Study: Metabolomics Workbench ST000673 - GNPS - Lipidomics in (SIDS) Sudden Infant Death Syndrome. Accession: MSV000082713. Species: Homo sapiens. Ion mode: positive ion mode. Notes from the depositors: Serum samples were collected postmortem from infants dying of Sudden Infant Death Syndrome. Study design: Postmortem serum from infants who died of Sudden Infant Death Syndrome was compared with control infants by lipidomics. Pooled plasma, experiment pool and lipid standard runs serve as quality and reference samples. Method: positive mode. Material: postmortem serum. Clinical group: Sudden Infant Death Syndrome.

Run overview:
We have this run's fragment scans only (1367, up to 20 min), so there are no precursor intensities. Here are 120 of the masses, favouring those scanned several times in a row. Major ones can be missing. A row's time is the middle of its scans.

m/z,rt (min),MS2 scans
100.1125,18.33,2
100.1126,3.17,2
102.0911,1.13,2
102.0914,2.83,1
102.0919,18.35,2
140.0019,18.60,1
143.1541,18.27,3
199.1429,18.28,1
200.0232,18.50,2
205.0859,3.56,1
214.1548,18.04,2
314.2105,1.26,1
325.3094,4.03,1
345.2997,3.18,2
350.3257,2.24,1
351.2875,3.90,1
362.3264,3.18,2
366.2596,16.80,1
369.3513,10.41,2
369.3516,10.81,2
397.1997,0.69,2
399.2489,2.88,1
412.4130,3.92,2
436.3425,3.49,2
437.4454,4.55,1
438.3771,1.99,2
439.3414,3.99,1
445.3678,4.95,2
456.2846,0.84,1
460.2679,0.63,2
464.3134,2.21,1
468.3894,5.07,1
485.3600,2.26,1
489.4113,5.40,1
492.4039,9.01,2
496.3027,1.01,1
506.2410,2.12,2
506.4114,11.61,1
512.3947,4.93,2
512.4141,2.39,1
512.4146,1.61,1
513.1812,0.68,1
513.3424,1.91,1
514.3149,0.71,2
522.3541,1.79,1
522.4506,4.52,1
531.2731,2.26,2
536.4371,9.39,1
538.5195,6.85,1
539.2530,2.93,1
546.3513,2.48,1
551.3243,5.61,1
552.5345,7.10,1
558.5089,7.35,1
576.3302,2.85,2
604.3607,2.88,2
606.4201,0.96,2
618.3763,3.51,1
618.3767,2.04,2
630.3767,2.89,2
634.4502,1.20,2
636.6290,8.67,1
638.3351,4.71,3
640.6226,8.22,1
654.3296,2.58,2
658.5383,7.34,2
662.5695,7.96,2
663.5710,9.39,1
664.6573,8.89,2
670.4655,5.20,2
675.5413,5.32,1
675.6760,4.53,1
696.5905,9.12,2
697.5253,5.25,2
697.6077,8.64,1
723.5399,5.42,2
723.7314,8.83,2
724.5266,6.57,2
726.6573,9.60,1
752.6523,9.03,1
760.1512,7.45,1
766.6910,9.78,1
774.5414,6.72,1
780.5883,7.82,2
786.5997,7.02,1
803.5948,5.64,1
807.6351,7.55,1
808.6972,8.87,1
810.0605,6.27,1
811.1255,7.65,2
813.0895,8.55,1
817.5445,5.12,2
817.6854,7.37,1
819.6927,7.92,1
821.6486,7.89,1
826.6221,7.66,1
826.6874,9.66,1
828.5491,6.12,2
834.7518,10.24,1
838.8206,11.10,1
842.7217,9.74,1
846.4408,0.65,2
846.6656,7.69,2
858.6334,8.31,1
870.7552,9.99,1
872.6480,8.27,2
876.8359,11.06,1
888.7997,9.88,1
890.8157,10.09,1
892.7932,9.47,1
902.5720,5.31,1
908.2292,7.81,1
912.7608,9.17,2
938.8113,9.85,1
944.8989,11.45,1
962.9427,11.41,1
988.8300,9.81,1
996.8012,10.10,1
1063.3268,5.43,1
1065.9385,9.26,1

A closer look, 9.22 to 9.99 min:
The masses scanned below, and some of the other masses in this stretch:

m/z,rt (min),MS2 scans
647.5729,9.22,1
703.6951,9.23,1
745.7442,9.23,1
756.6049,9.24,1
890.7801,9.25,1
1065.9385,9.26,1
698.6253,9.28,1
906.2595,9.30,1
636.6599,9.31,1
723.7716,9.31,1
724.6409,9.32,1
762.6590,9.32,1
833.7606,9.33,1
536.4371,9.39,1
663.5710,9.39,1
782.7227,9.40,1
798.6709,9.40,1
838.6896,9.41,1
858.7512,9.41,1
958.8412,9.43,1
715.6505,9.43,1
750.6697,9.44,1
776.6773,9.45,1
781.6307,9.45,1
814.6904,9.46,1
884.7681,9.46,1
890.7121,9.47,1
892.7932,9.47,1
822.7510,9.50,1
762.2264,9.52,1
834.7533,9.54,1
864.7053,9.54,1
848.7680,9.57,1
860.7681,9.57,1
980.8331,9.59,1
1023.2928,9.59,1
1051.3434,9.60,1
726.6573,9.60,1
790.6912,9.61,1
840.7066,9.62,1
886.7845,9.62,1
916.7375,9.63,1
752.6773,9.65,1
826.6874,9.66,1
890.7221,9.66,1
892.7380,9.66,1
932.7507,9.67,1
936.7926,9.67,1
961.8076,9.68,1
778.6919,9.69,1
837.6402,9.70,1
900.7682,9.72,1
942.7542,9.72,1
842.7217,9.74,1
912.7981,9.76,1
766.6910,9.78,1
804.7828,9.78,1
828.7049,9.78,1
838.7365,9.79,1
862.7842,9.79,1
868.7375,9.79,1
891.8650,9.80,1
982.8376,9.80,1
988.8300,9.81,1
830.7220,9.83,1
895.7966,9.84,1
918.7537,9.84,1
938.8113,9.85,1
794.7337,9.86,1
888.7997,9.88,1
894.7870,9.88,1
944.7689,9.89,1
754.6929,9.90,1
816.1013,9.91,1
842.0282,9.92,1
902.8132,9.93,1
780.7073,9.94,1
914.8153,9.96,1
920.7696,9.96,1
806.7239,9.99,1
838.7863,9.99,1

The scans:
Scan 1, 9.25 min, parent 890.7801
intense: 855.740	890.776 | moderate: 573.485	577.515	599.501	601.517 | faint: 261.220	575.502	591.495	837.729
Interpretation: C55H104NO7+; most likely C55H100O7 as [M+NH4]+. No structure assigned. Estimated probability 0.99. Class: Glycerolipids.
Assigned peaks: 261.220 C18H29O+; 573.485 C37H65O4+; 575.502 C37H67O4+; 591.495 C37H67O5+; 601.517 C39H69O4+; 837.729 C55H97O5+; 855.740 C55H99O6+; 890.776 precursor

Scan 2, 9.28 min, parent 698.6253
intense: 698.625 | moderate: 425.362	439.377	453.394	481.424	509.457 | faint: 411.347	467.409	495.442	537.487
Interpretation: Lipid: TG 39:0 (C42H80O6, [M+NH4]+). Sum composition; the individual chains are not resolved.
Assigned peaks: 411.347 C25H47O4+; 425.362 C26H49O4+; 439.377 C27H51O4+; 453.394 C28H53O4+; 467.409 C29H55O4+; 481.424 C30H57O4+; 495.442 C31H59O4+; 509.457 C32H61O4+; 537.487 C34H65O4+; 698.625 precursor

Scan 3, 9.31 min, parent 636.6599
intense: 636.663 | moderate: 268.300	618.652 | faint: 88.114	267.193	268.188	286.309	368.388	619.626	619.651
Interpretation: [M+H]+ of C42H85NO2; a weak lead is N-[(2S,3R)-3-hydroxyoctadecan-2-yl]tetracosanamide, CCCCCCCCCCCCCCCCCCCCCCCC(=O)NC(C)C(O)CCCCCCCCCCCCCCC or something close to it. Estimated probability 0.51.
Assigned peaks: 268.300 C18H38N+; 368.388 C24H50NO+; 618.652 C42H84NO+; 636.663 precursor

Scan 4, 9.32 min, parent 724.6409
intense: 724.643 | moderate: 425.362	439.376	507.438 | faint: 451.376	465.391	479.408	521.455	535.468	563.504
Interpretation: [M+NH4]+ of TG 41:1, C44H82O6 (rule-based lipid annotation).
Assigned peaks: 425.362 C26H49O4+; 439.376 C27H51O4+; 451.376 C28H51O4+; 465.391 C29H53O4+; 479.408 C30H55O4+; 507.438 C32H59O4+; 521.455 C33H61O4+; 563.504 C36H67O4+; 724.643 precursor

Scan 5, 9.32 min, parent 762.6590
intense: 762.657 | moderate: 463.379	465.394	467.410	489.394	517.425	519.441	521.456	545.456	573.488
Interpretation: triacylglycerol; TG 44:3; C47H84O6; [M+NH4]+.
Assigned peaks: 463.379 C29H51O4+; 465.394 C29H53O4+; 467.410 C29H55O4+; 489.394 C31H53O4+; 517.425 C33H57O4+; 519.441 C33H59O4+; 521.456 C33H61O4+; 545.456 C35H61O4+; 573.488 C37H65O4+; 762.657 precursor

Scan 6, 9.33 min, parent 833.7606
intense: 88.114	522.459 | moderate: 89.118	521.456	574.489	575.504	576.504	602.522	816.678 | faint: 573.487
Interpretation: Tentative composition C53H101O6+.

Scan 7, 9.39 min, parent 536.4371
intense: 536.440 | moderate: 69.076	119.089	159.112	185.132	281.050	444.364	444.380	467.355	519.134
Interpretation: Formula: undetermined. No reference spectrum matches.

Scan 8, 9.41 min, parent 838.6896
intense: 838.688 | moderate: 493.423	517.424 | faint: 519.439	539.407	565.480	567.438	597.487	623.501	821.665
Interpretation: triacylglycerol; TG 50:7; C53H88O6; [M+NH4]+. Sum composition; the individual chains are not resolved.
Assigned peaks: 493.423 C31H57O4+; 517.424 C33H57O4+; 519.439 C33H59O4+; 539.407 C35H55O4+; 565.480 C35H65O5+; 567.438 C37H59O4+; 597.487 C39H65O4+; 623.501 C41H67O4+; 821.665 C53H89O6+; 838.688 precursor

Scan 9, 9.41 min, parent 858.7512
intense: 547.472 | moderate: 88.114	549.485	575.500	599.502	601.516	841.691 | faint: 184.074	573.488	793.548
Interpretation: The ion is C54H100NO6+. Estimated probability 0.99. Class: Glycerolipids.
Assigned peaks: 547.472 C35H63O4+; 549.485 C35H65O4+; 573.488 C37H65O4+; 575.500 C37H67O4+; 599.502 C39H67O4+; 601.516 C39H69O4+

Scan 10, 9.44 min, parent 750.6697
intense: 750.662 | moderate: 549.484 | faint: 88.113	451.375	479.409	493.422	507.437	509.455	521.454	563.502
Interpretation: Candidate ion formulas, none certain: C45H88N3O5+ 0.13. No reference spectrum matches.

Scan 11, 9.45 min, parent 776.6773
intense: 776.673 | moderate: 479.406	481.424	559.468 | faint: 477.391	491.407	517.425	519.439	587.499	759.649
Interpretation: Lipid: TG 45:3 (C48H86O6, [M+NH4]+). Sum composition; the individual chains are not resolved.
Assigned peaks: 477.391 C30H53O4+; 481.424 C30H57O4+; 491.407 C31H55O4+; 517.425 C33H57O4+; 519.439 C33H59O4+; 759.649 C48H87O6+; 776.673 precursor

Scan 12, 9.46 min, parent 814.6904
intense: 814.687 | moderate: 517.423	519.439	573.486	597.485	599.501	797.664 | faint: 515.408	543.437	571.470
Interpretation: Level 3: TG 48:5 | C51H88O6 | [M+NH4]+. Only the total of carbons and double bonds is known.
Assigned peaks: 515.408 C33H55O4+; 517.423 C33H57O4+; 519.439 C33H59O4+; 571.470 C37H63O4+; 573.486 C37H65O4+; 597.485 C39H65O4+; 599.501 C39H67O4+; 797.664 C51H89O6+; 814.687 precursor

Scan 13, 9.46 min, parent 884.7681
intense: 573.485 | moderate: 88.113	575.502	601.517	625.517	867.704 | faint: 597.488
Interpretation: The ion is C56H102NO6+. Estimated probability 0.99. Class: Glycerolipids.
Assigned peaks: 573.485 C37H65O4+; 575.502 C37H67O4+; 597.488 C39H65O4+; 601.517 C39H69O4+; 625.517 C41H69O4+

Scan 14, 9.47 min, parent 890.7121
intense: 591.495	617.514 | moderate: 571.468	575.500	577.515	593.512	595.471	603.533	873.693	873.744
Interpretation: Tentative composition C57H94NO6+.

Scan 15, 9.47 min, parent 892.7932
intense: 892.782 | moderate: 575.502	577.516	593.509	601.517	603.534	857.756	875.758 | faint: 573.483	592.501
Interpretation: C55H106NO7+; most likely C55H102O7 as [M+NH4]+. No structure assigned. Estimated probability 0.98. Class: Glycerolipids.
Assigned peaks: 575.502 C37H67O4+; 577.516 C37H69O4+; 603.534 C39H71O4+; 857.756 C55H101O6+

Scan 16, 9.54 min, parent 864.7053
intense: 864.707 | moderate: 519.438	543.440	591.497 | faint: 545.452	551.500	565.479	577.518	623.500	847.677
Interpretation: Lipid: TG 52:8 (C55H90O6, [M+NH4]+).
Assigned peaks: 519.438 C33H59O4+; 543.440 C35H59O4+; 551.500 C35H67O4+; 577.518 C37H69O4+; 591.497 C37H67O5+; 623.500 C41H67O4+; 847.677 C55H91O6+; 864.707 precursor

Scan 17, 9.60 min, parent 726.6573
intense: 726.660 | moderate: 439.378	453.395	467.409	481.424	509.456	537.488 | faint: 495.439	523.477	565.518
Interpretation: [M+NH4]+ of TG 41:0, C44H84O6 (rule-based lipid annotation).
Assigned peaks: 439.378 C27H51O4+; 453.395 C28H53O4+; 467.409 C29H55O4+; 481.424 C30H57O4+; 495.439 C31H59O4+; 509.456 C32H61O4+; 537.488 C34H65O4+; 565.518 C36H69O4+; 726.660 precursor

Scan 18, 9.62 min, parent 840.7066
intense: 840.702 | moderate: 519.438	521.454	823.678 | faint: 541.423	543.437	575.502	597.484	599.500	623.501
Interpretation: Lipid: TG 50:6 (C53H90O6, [M+NH4]+).
Assigned peaks: 519.438 C33H59O4+; 521.454 C33H61O4+; 541.423 C35H57O4+; 575.502 C37H67O4+; 597.484 C39H65O4+; 599.500 C39H67O4+; 623.501 C41H67O4+; 823.678 C53H91O6+; 840.702 precursor

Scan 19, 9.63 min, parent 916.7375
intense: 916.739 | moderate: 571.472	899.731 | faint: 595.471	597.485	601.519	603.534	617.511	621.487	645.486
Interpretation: The ion is C59H98NO6+. Estimated probability 0.98. Class: Glycerolipids.
Assigned peaks: 571.472 C37H63O4+; 595.471 C39H63O4+; 597.485 C39H65O4+; 601.519 C39H69O4+; 603.534 C39H71O4+; 617.511 C39H69O5+; 621.487 C41H65O4+; 645.486 C43H65O4+; 899.731 C59H97NO5+•; 916.739 precursor

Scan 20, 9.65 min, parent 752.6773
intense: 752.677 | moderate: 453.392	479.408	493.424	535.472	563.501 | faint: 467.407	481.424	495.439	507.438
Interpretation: [M+NH4]+ of TG 43:1, C46H86O6 (rule-based lipid annotation). Sum composition; the individual chains are not resolved.
Assigned peaks: 453.392 C28H53O4+; 467.407 C29H55O4+; 479.408 C30H55O4+; 481.424 C30H57O4+; 493.424 C31H57O4+; 495.439 C31H59O4+; 507.438 C32H59O4+; 535.472 C34H63O4+; 563.501 C36H67O4+; 752.677 precursor

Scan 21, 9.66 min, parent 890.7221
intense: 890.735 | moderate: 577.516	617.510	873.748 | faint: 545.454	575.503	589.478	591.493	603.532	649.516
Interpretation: The ion is C57H96NO6+. Estimated probability 0.96. Class: Glycerolipids.
Assigned peaks: 545.454 C35H61O4+; 575.503 C37H67O4+; 577.516 C37H69O4+; 603.532 C39H71O4+; 649.516 C43H69O4+

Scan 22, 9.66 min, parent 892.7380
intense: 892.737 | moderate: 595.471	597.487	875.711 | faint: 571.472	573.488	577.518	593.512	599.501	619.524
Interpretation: [M+NH4]+ of TG 54:8, C57H94O6 (rule-based lipid annotation). Sum composition; the individual chains are not resolved.
Assigned peaks: 571.472 C37H63O4+; 573.488 C37H65O4+; 577.518 C37H69O4+; 593.512 C37H69O5+; 595.471 C39H63O4+; 597.487 C39H65O4+; 599.501 C39H67O4+; 875.711 C57H95O6+; 892.737 precursor

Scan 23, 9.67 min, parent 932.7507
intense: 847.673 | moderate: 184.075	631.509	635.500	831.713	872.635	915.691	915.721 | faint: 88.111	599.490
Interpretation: Losses from the precursor: NH3 to 915.721. Small ions: 88.111 C5H14N+. Formula: undetermined. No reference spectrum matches.

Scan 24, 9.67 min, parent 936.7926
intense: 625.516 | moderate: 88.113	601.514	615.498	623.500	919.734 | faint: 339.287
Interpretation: C60H106NO6+; most likely C60H102O6 as [M+NH4]+. No structure assigned. Estimated probability 0.81.
Assigned peaks: 339.287 C21H39O3+; 615.498 C39H67O5+; 623.500 C41H67O4+; 625.516 C41H69O4+

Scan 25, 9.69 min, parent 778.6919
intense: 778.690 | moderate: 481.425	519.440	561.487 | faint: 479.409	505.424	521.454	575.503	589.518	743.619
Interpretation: Level 3: TG 45:2 | C48H88O6 | [M+NH4]+. Sum composition; the individual chains are not resolved.
Assigned peaks: 479.409 C30H55O4+; 481.425 C30H57O4+; 505.424 C32H57O4+; 519.440 C33H59O4+; 521.454 C33H61O4+; 561.487 C36H65O4+; 575.503 C37H67O4+; 589.518 C38H69O4+; 778.690 precursor

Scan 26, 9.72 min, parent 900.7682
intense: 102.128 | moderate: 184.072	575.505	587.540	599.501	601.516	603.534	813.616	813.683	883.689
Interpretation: Small ions: 102.128 C6H16N+. Formula: undetermined. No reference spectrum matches.

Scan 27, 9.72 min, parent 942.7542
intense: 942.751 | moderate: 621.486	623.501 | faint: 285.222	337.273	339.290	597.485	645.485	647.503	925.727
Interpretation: triacylglycerol; TG 58:11; C61H96O6; [M+NH4]+.
Assigned peaks: 285.222 C20H29O+; 337.273 C21H37O3+; 339.290 C21H39O3+; 597.485 C39H65O4+; 621.486 C41H65O4+; 623.501 C41H67O4+; 645.485 C43H65O4+; 647.503 C43H67O4+; 925.727 C61H97O6+; 942.751 precursor

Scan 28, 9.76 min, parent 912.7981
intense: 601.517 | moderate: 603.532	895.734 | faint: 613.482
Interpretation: C58H106NO6+; most likely C58H102O6 as [M+NH4]+. No structure assigned. Estimated probability 0.98. Class: Glycerolipids.
Assigned peaks: 601.517 C39H69O4+; 603.532 C39H71O4+; 613.482 C39H65O5+

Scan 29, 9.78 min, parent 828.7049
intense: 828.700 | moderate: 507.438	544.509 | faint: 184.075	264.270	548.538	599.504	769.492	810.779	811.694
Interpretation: Formula only (level 4): ion C52H94NO6+; adduct uncertain.
Assigned peaks: 264.270 C18H34N+; 507.438 C32H59O4+; 544.509 C36H66NO2+; 548.538 C36H70NO2+; 599.504 C39H67O4+; 828.700 precursor

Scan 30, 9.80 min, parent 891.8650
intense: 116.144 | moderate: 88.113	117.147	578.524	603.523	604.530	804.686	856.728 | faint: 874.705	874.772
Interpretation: Small ions: 88.113 C5H14N+. Formula: undetermined. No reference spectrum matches.

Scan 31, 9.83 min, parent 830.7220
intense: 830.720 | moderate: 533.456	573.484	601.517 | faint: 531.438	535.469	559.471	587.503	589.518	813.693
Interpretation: triacylglycerol; TG 49:4; C52H92O6; [M+NH4]+.
Assigned peaks: 531.438 C34H59O4+; 533.456 C34H61O4+; 535.469 C34H63O4+; 559.471 C36H63O4+; 573.484 C37H65O4+; 587.503 C38H67O4+; 589.518 C38H69O4+; 601.517 C39H69O4+; 813.693 C52H93O6+; 830.720 precursor

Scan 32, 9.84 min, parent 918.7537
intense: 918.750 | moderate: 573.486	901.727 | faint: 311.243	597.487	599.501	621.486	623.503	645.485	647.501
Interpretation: [M+NH4]+ of TG 56:9, C59H96O6 (rule-based lipid annotation). Only the total of carbons and double bonds is known.
Assigned peaks: 573.486 C37H65O4+; 597.487 C39H65O4+; 599.501 C39H67O4+; 621.486 C41H65O4+; 623.503 C41H67O4+; 645.485 C43H65O4+; 647.501 C43H67O4+; 901.727 C59H97O6+; 918.750 precursor

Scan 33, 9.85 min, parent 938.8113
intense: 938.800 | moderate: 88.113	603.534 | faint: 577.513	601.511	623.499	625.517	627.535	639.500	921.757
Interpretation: The ion is C58H109NNaO6+. This ion alone may not settle the call. Estimated probability 0.91.
Assigned peaks: 623.499 C39H68NaO4+; 625.517 C39H70NaO4+

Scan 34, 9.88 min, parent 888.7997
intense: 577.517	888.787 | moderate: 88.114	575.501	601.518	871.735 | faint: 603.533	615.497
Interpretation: The ion is C56H106NO6+. Estimated probability 0.91.
Assigned peaks: 575.501 C37H67O4+; 577.517 C37H69O4+; 601.518 C39H69O4+; 603.533 C39H71O4+

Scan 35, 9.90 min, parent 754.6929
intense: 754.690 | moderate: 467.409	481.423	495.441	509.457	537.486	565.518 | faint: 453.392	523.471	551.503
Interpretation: Lipid: TG 43:0 (C46H88O6, [M+NH4]+).
Assigned peaks: 453.392 C28H53O4+; 467.409 C29H55O4+; 481.423 C30H57O4+; 495.441 C31H59O4+; 509.457 C32H61O4+; 523.471 C33H63O4+; 537.486 C34H65O4+; 551.503 C35H67O4+; 565.518 C36H69O4+; 754.690 precursor

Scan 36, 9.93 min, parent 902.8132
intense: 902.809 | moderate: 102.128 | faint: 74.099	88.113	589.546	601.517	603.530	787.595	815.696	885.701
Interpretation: Small ions: 102.128 C6H16N+, 88.113 C5H14N+. Formula: undetermined. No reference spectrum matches.

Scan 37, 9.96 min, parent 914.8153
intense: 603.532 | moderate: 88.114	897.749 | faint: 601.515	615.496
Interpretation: C58H108NO6+; most likely C58H104O6 as [M+NH4]+. No structure assigned. Estimated probability 0.99. Class: Glycerolipids.
Assigned peaks: 603.532 C39H71O4+; 615.496 C39H67O5+

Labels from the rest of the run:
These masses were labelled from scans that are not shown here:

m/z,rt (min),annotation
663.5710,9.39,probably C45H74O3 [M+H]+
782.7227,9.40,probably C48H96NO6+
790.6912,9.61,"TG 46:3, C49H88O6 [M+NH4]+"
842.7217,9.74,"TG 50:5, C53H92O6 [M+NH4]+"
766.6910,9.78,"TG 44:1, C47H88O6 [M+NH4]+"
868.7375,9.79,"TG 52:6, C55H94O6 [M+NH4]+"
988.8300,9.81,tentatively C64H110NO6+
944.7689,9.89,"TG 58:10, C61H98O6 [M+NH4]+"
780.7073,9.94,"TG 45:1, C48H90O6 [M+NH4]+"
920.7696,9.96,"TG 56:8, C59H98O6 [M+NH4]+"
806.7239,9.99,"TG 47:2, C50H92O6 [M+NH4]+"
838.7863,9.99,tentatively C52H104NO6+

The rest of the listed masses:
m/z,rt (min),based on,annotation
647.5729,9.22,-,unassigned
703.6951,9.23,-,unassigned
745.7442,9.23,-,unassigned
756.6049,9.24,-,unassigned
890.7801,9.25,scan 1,probably C55H100O7 [M+NH4]+
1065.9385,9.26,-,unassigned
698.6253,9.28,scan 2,"TG 39:0, C42H80O6 [M+NH4]+"
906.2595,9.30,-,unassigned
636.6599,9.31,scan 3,"tentatively N-[(2S,3R)-3-hydroxyoctadecan-2-yl]tetracosanamide or an isomer, C42H85NO2 [M+H]+"
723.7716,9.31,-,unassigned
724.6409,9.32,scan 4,"TG 41:1, C44H82O6 [M+NH4]+"
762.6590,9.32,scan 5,"TG 44:3, C47H84O6 [M+NH4]+"
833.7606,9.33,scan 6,tentatively C53H101O6+
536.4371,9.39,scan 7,unassigned
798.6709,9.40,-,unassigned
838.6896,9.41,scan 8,"TG 50:7, C53H88O6 [M+NH4]+"
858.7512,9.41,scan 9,C54H100NO6+
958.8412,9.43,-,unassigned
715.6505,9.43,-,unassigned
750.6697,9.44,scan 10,unassigned
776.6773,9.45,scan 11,"TG 45:3, C48H86O6 [M+NH4]+"
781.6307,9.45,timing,probably [M+Na]+ of the molecule that gives 776.6773 (TG 45:3)
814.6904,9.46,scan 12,"TG 48:5, C51H88O6 [M+NH4]+"
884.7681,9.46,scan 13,C56H102NO6+
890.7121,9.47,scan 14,perhaps an isotope peak of C57H94NO6+
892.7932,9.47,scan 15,probably C55H102O7 [M+NH4]+
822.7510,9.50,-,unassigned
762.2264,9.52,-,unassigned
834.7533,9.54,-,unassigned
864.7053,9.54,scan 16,"TG 52:8, C55H90O6 [M+NH4]+"
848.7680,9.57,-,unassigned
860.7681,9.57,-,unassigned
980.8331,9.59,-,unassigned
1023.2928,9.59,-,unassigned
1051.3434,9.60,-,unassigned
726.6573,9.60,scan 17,"TG 41:0, C44H84O6 [M+NH4]+"
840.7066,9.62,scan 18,"TG 50:6, C53H90O6 [M+NH4]+"
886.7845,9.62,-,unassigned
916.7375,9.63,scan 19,C59H98NO6+
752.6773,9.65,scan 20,"TG 43:1, C46H86O6 [M+NH4]+"
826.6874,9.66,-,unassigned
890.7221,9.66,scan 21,C57H96NO6+
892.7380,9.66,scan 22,"TG 54:8, C57H94O6 [M+NH4]+"
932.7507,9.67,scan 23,unassigned
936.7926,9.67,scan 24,probably C60H102O6 [M+NH4]+
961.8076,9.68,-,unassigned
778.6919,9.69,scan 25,"TG 45:2, C48H88O6 [M+NH4]+"
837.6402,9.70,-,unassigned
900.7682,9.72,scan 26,unassigned
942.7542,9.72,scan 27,"TG 58:11, C61H96O6 [M+NH4]+"
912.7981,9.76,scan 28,probably C58H102O6 [M+NH4]+
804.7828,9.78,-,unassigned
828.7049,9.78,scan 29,C52H94NO6+
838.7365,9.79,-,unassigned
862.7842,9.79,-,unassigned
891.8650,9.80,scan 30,unassigned
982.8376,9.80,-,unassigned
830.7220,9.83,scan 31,"TG 49:4, C52H92O6 [M+NH4]+"
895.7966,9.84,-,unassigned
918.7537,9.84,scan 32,"TG 56:9, C59H96O6 [M+NH4]+"
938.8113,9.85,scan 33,probably C58H109NNaO6+
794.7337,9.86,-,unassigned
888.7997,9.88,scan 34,C56H106NO6+
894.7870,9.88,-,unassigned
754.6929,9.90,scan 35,"TG 43:0, C46H88O6 [M+NH4]+"
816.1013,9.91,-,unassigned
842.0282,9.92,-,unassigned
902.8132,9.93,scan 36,unassigned
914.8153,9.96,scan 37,probably C58H104O6 [M+NH4]+

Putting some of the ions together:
- At 9.45 min, 2 masses probably come from one molecule, TG 45:3 (C48H86O6): 776.6773 [M+NH4]+ and 781.6307 [M+Na]+.